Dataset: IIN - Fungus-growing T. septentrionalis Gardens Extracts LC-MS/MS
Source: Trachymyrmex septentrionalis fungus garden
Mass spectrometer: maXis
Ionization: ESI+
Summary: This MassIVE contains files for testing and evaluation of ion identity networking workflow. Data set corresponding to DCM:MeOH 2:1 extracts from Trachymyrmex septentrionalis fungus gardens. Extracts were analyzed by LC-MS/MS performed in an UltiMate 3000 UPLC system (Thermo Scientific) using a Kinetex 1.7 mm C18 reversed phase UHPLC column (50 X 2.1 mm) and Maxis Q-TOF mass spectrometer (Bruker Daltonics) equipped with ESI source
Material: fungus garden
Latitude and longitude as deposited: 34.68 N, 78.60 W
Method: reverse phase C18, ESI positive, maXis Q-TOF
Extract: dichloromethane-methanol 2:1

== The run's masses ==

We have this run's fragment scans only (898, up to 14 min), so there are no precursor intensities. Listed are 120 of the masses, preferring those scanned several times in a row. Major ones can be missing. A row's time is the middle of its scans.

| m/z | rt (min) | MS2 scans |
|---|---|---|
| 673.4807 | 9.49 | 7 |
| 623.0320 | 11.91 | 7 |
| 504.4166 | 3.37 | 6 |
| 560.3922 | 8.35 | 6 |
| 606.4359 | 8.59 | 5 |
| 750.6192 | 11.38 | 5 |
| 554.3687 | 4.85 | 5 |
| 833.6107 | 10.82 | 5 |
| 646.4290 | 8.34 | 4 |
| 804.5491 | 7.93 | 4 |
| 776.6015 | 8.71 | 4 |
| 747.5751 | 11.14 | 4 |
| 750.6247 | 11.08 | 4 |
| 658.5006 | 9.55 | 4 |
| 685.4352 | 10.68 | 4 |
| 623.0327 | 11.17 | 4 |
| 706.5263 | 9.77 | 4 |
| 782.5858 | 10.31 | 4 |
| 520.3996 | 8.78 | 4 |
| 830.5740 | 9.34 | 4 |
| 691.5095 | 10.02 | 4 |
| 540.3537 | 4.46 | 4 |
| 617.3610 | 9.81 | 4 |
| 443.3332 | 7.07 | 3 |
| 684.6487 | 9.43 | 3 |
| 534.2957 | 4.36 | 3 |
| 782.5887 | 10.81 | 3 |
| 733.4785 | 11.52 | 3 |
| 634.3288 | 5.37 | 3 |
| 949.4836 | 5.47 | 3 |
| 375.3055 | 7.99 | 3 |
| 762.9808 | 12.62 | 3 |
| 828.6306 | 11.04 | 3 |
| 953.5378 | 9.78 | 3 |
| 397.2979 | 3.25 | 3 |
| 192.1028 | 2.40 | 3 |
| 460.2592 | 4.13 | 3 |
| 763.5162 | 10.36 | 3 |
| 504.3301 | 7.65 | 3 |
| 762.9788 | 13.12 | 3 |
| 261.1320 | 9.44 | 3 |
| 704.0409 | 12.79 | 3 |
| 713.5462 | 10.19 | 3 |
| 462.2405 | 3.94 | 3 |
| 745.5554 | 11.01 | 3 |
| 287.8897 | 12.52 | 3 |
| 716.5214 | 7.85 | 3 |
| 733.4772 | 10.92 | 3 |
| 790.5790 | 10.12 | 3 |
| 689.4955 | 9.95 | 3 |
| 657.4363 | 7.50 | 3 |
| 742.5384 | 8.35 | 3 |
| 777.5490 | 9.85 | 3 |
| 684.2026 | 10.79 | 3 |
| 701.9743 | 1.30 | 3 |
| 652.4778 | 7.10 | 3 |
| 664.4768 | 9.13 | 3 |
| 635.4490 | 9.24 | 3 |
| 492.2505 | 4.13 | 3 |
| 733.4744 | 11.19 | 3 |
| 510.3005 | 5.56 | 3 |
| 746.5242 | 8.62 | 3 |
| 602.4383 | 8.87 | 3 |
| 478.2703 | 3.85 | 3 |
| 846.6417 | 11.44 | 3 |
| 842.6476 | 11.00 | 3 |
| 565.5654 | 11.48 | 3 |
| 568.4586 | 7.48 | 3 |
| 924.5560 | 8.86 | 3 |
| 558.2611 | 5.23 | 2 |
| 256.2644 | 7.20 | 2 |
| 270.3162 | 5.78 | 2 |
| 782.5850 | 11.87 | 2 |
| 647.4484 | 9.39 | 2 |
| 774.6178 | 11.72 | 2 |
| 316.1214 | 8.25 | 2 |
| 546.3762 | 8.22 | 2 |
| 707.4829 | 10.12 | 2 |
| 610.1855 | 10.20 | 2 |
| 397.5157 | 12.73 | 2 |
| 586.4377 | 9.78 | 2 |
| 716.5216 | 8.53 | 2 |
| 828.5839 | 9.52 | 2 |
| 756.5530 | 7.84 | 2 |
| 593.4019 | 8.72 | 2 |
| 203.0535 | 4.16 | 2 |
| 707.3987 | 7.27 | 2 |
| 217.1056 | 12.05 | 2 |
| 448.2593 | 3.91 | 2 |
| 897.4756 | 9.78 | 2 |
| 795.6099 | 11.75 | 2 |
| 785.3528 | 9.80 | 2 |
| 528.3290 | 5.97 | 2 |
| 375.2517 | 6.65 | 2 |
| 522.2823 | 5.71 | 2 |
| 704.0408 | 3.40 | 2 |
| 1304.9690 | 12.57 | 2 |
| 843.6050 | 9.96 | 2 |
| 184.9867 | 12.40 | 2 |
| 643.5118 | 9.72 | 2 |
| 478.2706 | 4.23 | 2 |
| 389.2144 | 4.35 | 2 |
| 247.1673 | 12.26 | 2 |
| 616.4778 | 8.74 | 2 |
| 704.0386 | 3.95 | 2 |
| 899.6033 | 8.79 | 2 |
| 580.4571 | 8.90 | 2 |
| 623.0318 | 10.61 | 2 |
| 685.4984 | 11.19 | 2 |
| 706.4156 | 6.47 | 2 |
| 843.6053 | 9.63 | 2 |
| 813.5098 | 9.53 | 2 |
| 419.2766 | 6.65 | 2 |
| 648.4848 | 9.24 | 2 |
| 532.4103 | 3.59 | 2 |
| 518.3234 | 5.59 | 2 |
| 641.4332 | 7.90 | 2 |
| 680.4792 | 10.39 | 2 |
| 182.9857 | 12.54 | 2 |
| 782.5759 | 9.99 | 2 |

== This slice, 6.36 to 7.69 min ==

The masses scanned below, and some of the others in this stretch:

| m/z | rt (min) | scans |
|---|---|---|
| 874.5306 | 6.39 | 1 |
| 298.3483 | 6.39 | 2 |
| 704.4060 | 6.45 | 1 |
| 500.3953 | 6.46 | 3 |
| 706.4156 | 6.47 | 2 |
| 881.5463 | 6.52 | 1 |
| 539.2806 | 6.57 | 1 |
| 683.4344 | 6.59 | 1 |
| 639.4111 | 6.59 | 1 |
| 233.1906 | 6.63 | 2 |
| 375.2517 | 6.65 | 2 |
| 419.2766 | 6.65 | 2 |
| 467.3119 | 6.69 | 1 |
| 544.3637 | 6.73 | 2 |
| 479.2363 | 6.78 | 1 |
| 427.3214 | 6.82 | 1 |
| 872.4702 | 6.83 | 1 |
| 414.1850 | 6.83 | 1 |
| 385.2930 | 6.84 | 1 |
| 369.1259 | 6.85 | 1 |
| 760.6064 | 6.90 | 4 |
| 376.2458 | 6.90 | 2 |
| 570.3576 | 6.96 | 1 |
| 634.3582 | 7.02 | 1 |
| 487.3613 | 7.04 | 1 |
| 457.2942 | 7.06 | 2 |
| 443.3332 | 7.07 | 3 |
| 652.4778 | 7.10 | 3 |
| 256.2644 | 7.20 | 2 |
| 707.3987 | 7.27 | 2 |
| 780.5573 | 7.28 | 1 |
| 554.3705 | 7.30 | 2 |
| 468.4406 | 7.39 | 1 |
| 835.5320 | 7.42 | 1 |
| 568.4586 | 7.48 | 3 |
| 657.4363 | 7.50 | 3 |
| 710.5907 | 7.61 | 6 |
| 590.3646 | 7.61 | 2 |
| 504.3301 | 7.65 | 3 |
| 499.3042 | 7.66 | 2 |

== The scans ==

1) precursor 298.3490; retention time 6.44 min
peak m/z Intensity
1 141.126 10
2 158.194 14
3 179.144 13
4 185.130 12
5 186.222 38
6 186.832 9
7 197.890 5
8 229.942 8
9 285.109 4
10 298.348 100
Tentative composition C20H44N+. A better scan would help confirm this.

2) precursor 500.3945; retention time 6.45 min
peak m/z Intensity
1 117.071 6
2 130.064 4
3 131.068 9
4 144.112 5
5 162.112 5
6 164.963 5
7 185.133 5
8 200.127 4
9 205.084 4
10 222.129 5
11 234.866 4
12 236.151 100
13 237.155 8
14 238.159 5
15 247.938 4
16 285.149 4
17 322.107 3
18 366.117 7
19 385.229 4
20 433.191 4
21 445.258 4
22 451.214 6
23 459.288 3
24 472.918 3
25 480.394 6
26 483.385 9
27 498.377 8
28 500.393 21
Tentative composition C28H54NO6+.

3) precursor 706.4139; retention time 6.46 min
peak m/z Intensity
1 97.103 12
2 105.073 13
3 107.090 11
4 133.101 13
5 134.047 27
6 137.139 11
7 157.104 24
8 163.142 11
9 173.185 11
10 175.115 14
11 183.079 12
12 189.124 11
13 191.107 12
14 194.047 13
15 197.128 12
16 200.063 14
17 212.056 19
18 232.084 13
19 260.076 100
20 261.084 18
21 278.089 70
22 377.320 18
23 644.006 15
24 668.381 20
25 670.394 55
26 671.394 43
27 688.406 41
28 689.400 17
Losses from the precursor: H2O to 688.406, 2 H2O to 670.394. Small ions: 133.101 C10H13+. No formula scored well. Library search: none.

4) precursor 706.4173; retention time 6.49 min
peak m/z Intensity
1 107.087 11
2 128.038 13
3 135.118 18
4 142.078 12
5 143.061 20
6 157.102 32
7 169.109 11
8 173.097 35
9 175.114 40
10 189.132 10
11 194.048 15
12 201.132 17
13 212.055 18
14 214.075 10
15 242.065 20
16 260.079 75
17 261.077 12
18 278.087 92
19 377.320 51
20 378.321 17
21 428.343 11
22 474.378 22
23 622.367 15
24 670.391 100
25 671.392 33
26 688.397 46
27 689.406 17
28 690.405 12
Small ions: 157.102 C12H13+, 107.087 C8H11+. No formula scored well. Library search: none.

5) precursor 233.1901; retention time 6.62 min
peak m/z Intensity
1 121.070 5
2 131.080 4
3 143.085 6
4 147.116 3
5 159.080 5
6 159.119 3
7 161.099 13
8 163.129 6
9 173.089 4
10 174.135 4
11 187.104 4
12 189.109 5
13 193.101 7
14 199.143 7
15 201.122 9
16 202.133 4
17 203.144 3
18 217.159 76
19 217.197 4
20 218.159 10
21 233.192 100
C16H25O+; most likely C16H24O as [M+H]+. No structure assigned. A better scan would help confirm this. (p = 0.80).
Peaks: 147.116 = C11H15+ (loss of C5H10O) | 203.144 = C14H19O+ (loss of C2H6) | 217.159 = C15H21O+ (loss of CH4) | 233.192 = C16H25O+ precursor

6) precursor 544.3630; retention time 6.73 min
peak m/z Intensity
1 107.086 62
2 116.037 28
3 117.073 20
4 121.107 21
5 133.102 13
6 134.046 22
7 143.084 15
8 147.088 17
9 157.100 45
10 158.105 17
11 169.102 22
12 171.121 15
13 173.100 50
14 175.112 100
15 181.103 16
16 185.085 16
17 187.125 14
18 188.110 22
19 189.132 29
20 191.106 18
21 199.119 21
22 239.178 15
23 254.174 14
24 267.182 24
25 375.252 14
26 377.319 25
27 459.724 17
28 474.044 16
Small ions: 169.102 C13H13+, 133.102 C10H13+, 107.086 C8H11+. No formula scored well. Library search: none.

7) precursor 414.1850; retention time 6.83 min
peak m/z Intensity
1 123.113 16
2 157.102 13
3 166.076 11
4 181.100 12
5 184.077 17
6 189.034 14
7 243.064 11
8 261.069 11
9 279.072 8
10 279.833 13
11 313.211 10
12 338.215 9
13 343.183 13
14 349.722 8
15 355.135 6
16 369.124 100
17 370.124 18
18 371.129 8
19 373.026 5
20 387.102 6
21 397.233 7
Small ions: 157.102 C12H13+. Tentative formulas, best first: C22H28N3O3S+, score 0.23. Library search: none.

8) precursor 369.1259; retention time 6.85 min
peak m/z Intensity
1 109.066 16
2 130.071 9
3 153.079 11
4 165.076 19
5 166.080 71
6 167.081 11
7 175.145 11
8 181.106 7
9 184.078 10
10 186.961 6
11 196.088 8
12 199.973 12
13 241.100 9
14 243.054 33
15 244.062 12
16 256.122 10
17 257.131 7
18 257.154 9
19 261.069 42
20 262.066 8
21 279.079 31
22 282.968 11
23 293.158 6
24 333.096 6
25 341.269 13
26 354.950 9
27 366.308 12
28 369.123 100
C21H22O4P+; most likely C21H21O4P as [M+H]+. No structure assigned. Some main peaks are unassigned, so the spectrum may be mixed.

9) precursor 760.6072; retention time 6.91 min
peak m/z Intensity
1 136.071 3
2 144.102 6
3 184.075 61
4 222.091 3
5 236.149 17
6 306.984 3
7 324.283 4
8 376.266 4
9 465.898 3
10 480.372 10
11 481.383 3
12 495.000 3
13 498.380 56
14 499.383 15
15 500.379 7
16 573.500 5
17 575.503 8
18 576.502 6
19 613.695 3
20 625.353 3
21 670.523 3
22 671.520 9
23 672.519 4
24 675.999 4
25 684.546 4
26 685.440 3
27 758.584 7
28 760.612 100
DGTS 36:4, C46H81NO7, [M+H]+; DGTS or DGTA betaine lipid by its class-specific fragments. Only the total of carbons and double bonds is known.
Peaks: 144.102 = C7H14NO2+ | 222.091 = C15H12NO+ | 236.149 = C10H22NO5+ | 376.266 = C26H34NO+ | 480.372 = C28H50NO5+ | 498.380 = C28H52NO6+ | 575.503 = C37H67O4+ | 576.502 = C36H66NO4+ | 671.520 = C42H71O6+ (loss of C4H11NO) | 672.519 = C41H70NO6+ (loss of C5H12O) | 760.612 = C46H82NO7+ precursor

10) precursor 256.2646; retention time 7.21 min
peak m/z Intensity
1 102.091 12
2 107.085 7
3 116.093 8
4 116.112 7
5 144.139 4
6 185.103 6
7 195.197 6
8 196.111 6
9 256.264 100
C16H34NO+; most likely C16H33NO as [M+H]+. No structure assigned. A better scan would help confirm this. (p = 0.76).
Peaks: 102.091 = C5H12NO+ | 107.085 = C8H11+ | 144.139 = C8H18NO+ | 256.264 = C16H34NO+ precursor
Structure candidates for C16H33NO [M+H]+, most likely first: N-undecylpentanamide, CCCCCCCCCCCNC(=O)CCCC 16% | N-heptyl-7-methyloctanamide, CCCCCCCNC(=O)CCCCCC(C)C 5% | N-(9-methyldecyl)pentanamide, CCCCC(=O)NCCCCCCCCC(C)C 3% | other 76%

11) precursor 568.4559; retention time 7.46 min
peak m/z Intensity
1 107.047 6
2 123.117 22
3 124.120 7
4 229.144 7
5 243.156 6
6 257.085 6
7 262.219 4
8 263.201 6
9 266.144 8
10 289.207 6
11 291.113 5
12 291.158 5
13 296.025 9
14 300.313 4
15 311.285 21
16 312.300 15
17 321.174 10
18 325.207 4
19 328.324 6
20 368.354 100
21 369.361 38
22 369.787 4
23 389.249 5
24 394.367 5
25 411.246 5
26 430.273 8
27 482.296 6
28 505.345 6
C33H62NO6+; most likely C33H61NO6 as [M+H]+. No structure assigned. A better scan would help confirm this. (p = 0.82).
Peaks: 123.117 = C9H15+ | 229.144 = C12H21O4+ | 263.201 = C17H27O2+ | 291.158 = C17H23O4+ | 368.354 = C23H46NO2+ | 394.367 = C25H48NO2+
Structure candidates for C33H61NO6 [M+H]+, most likely first: CCCCCCCCCCCCCCCCCC(=O)OCCN1C(C)(C)CC(OC(=O)CCC(=O)O)CC1(C)C (in silico) 18% | other 82%

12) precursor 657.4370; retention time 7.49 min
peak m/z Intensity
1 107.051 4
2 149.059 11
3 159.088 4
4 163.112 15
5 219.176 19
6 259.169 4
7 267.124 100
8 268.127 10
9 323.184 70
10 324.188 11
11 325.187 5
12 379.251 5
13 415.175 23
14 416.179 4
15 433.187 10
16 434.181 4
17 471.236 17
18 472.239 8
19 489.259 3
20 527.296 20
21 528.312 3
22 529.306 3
[M+H]+ of C39H60O8; best candidate, uncertain: CC(C)(C)c1cc(CCC(=O)OCC(CO)(CO)COC(=O)CCc2cc(C(C)(C)C)c(O)c(C(C)(C)C)c2)cc(C(C)(C)C)c1O. (p = 0.63). Class: Benzene and substituted derivatives.
Peaks: 149.059 = C9H9O2+ | 163.112 = C11H15O+ | 259.169 = C17H23O2+ | 267.124 = C14H19O5+ | 323.184 = C18H27O5+ | 415.175 = C23H27O7+ | 433.187 = C23H29O8+ | 471.236 = C27H35O7+ | 527.296 = C31H43O7+
Structure candidates for C39H60O8 [M+H]+, most likely first: CC(C)(C)c1cc(CCC(=O)OCC(CO)(CO)COC(=O)CCc2cc(C(C)(C)C)c(O)c(C(C)(C)C)c2)cc(C(C)(C)C)c1O 63% | CC(C)(C)c1cc(CCC(=O)OCC(C)(COC(=O)CCc2cc(C(C)(C)C)c(O)c(C(C)(C)C)c2)C(O)O)cc(C(C)(C)C)c1O 7% | other 30%

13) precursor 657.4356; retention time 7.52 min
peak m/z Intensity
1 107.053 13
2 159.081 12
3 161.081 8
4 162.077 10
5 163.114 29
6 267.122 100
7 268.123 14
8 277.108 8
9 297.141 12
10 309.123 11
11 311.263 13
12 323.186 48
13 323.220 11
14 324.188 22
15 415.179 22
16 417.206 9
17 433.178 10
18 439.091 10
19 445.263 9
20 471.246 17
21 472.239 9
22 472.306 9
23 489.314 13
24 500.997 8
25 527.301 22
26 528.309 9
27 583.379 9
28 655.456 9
[M+H]+ of C39H60O8; best candidate, uncertain: CC(C)(C)c1cc(CCC(=O)OCC(CO)(CO)COC(=O)CCc2cc(C(C)(C)C)c(O)c(C(C)(C)C)c2)cc(C(C)(C)C)c1O. (p = 0.59). Class: Benzene and substituted derivatives. A better scan would help confirm this.
Peaks: 159.081 = C11H11O+ | 161.081 = C7H13O4+ | 267.122 = C14H19O5+ | 277.108 = C15H17O5+ | 323.186 = C18H27O5+ | 323.220 = C19H31O4+ | 527.301 = C31H43O7+
Structure candidates for C39H60O8 [M+H]+, most likely first: CC(C)(C)c1cc(CCC(=O)OCC(CO)(CO)COC(=O)CCc2cc(C(C)(C)C)c(O)c(C(C)(C)C)c2)cc(C(C)(C)C)c1O 59% | CC(C)(C)c1cc(CCC(=O)OCC(C)(COC(=O)CCc2cc(C(C)(C)C)c(O)c(C(C)(C)C)c2)C(O)O)cc(C(C)(C)C)c1O 5% | other 36%

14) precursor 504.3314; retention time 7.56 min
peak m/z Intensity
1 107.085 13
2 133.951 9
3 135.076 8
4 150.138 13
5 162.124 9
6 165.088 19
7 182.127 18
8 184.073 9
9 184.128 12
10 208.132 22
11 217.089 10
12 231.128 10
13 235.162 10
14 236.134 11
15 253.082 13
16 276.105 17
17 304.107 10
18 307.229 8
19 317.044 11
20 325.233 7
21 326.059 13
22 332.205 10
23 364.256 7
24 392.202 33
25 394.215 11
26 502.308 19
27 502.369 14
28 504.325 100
Tentative composition C27H47NNaO6+. A better scan would help confirm this. (p = 0.74).
Peaks: 107.085 = C8H11+ | 165.088 = C8H14NaO2+ | 307.229 = C19H31O3+ | 325.233 = C17H34NaO4+ | 392.202 = C19H31NNaO6+ | 504.325 = C27H47NNaO6+ precursor

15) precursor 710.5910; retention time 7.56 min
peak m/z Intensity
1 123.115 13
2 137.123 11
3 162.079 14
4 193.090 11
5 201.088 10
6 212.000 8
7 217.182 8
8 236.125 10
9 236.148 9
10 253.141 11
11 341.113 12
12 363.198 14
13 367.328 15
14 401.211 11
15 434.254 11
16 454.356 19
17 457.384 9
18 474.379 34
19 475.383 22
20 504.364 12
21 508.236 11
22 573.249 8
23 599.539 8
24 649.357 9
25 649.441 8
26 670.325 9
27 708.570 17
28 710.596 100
Tentative composition C42H80NO7+.

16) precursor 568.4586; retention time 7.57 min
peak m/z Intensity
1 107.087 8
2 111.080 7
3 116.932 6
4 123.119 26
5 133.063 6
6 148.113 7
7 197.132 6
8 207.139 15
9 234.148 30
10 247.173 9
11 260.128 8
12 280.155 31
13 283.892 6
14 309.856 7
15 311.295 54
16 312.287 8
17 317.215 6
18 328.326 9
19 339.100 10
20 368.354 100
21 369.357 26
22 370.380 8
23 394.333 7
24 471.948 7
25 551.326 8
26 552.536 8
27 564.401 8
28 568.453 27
Tentative composition C33H62NO6+. A better scan would help confirm this. (p = 0.69).
Peaks: 111.080 = C7H11O+ | 148.113 = C10H14N+ | 197.132 = C15H17+ | 207.139 = C13H19O2+ | 234.148 = C14H20NO2+ | 260.128 = C15H18NO3+ | 280.155 = C15H22NO4+ | 311.295 = C20H39O2+ | 312.287 = C19H38NO2+ | 368.354 = C23H46NO2+ | 394.333 = C24H44NO3+ | 568.453 = C33H62NO6+ precursor
Structure candidates for C33H61NO6 [M+H]+, most likely first: CCCCCCCCCCCCCCCCCC(=O)OCCN1C(C)(C)CC(OC(=O)CCC(=O)O)CC1(C)C (in silico) 13% | other 87%

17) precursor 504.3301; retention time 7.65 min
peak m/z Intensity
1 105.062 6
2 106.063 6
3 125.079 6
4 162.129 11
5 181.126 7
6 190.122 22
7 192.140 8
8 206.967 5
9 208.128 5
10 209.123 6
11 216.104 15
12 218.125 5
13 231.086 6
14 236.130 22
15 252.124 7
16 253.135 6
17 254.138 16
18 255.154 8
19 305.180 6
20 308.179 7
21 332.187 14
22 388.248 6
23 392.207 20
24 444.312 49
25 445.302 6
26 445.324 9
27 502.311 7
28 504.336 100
Losses from the precursor: C2H4O2 to 444.312. Small ions: 162.129 C11H16N+. No formula scored well. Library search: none.

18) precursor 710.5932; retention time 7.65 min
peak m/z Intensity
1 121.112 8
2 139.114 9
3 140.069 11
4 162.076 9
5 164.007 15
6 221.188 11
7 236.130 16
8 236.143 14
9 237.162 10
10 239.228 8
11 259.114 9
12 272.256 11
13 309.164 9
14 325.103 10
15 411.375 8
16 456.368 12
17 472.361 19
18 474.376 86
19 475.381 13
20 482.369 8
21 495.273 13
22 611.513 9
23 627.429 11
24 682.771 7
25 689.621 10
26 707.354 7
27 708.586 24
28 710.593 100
Tentative composition C42H80NO7+. (p = 0.57).
Peaks: 140.069 = C7H10NO2+ | 162.076 = C6H12NO4+ | 221.188 = C15H25O+ | 236.130 = C13H18NO3+ | 236.143 = C17H18N+ | 237.162 = C18H21+ | 272.256 = C16H34NO2+ | 456.368 = C26H50NO5+ | 472.361 = C26H50NO6+ | 474.376 = C26H52NO6+

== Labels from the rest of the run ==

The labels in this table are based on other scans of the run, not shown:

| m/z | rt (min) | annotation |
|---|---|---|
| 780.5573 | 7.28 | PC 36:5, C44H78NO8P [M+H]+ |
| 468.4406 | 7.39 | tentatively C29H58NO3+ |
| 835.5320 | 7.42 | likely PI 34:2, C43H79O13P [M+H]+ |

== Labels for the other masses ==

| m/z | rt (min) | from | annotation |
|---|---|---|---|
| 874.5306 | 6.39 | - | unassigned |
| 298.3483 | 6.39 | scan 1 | tentatively C20H44N+ |
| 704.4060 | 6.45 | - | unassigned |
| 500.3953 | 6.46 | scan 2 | tentatively C28H54NO6+ |
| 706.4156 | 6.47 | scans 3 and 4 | unassigned |
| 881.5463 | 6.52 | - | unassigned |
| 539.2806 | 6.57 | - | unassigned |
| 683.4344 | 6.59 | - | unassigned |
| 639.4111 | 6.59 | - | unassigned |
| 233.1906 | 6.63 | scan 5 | probably C16H24O [M+H]+ |
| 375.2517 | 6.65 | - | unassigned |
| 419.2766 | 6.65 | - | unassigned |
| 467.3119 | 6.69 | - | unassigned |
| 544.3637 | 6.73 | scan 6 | unassigned |
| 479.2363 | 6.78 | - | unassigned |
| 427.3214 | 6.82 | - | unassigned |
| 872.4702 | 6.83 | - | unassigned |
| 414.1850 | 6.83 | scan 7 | unassigned |
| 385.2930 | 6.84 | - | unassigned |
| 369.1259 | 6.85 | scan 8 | probably C21H21O4P [M+H]+ (the spectrum may be mixed) |
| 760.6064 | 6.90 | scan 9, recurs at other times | DGTS 36:4, C46H81NO7 [M+H]+ (perhaps background, or a peak's tail) |
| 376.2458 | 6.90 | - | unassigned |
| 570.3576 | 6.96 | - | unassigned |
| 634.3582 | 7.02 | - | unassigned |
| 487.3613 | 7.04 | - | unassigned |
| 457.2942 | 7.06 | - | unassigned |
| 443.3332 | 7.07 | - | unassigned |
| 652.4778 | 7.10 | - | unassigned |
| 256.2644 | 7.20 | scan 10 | probably C16H33NO [M+H]+ |
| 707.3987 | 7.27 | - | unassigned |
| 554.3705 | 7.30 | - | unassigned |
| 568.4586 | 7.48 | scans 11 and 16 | probably C33H61NO6 [M+H]+ |
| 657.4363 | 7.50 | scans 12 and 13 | tentatively CC(C)(C)c1cc(CCC(=O)OCC(CO)(CO)COC(=O)CCc2cc(C(C)(C)C)c(O)c(C(C)(C)C)c2)cc(C(C)(C)C)c1O, C39H60O8 [M+H]+, usually a lab contaminant |
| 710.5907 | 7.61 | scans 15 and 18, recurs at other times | tentatively C42H80NO7+ (perhaps background, or a peak's tail) |
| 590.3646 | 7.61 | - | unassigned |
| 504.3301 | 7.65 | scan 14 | tentatively C27H47NNaO6+ |
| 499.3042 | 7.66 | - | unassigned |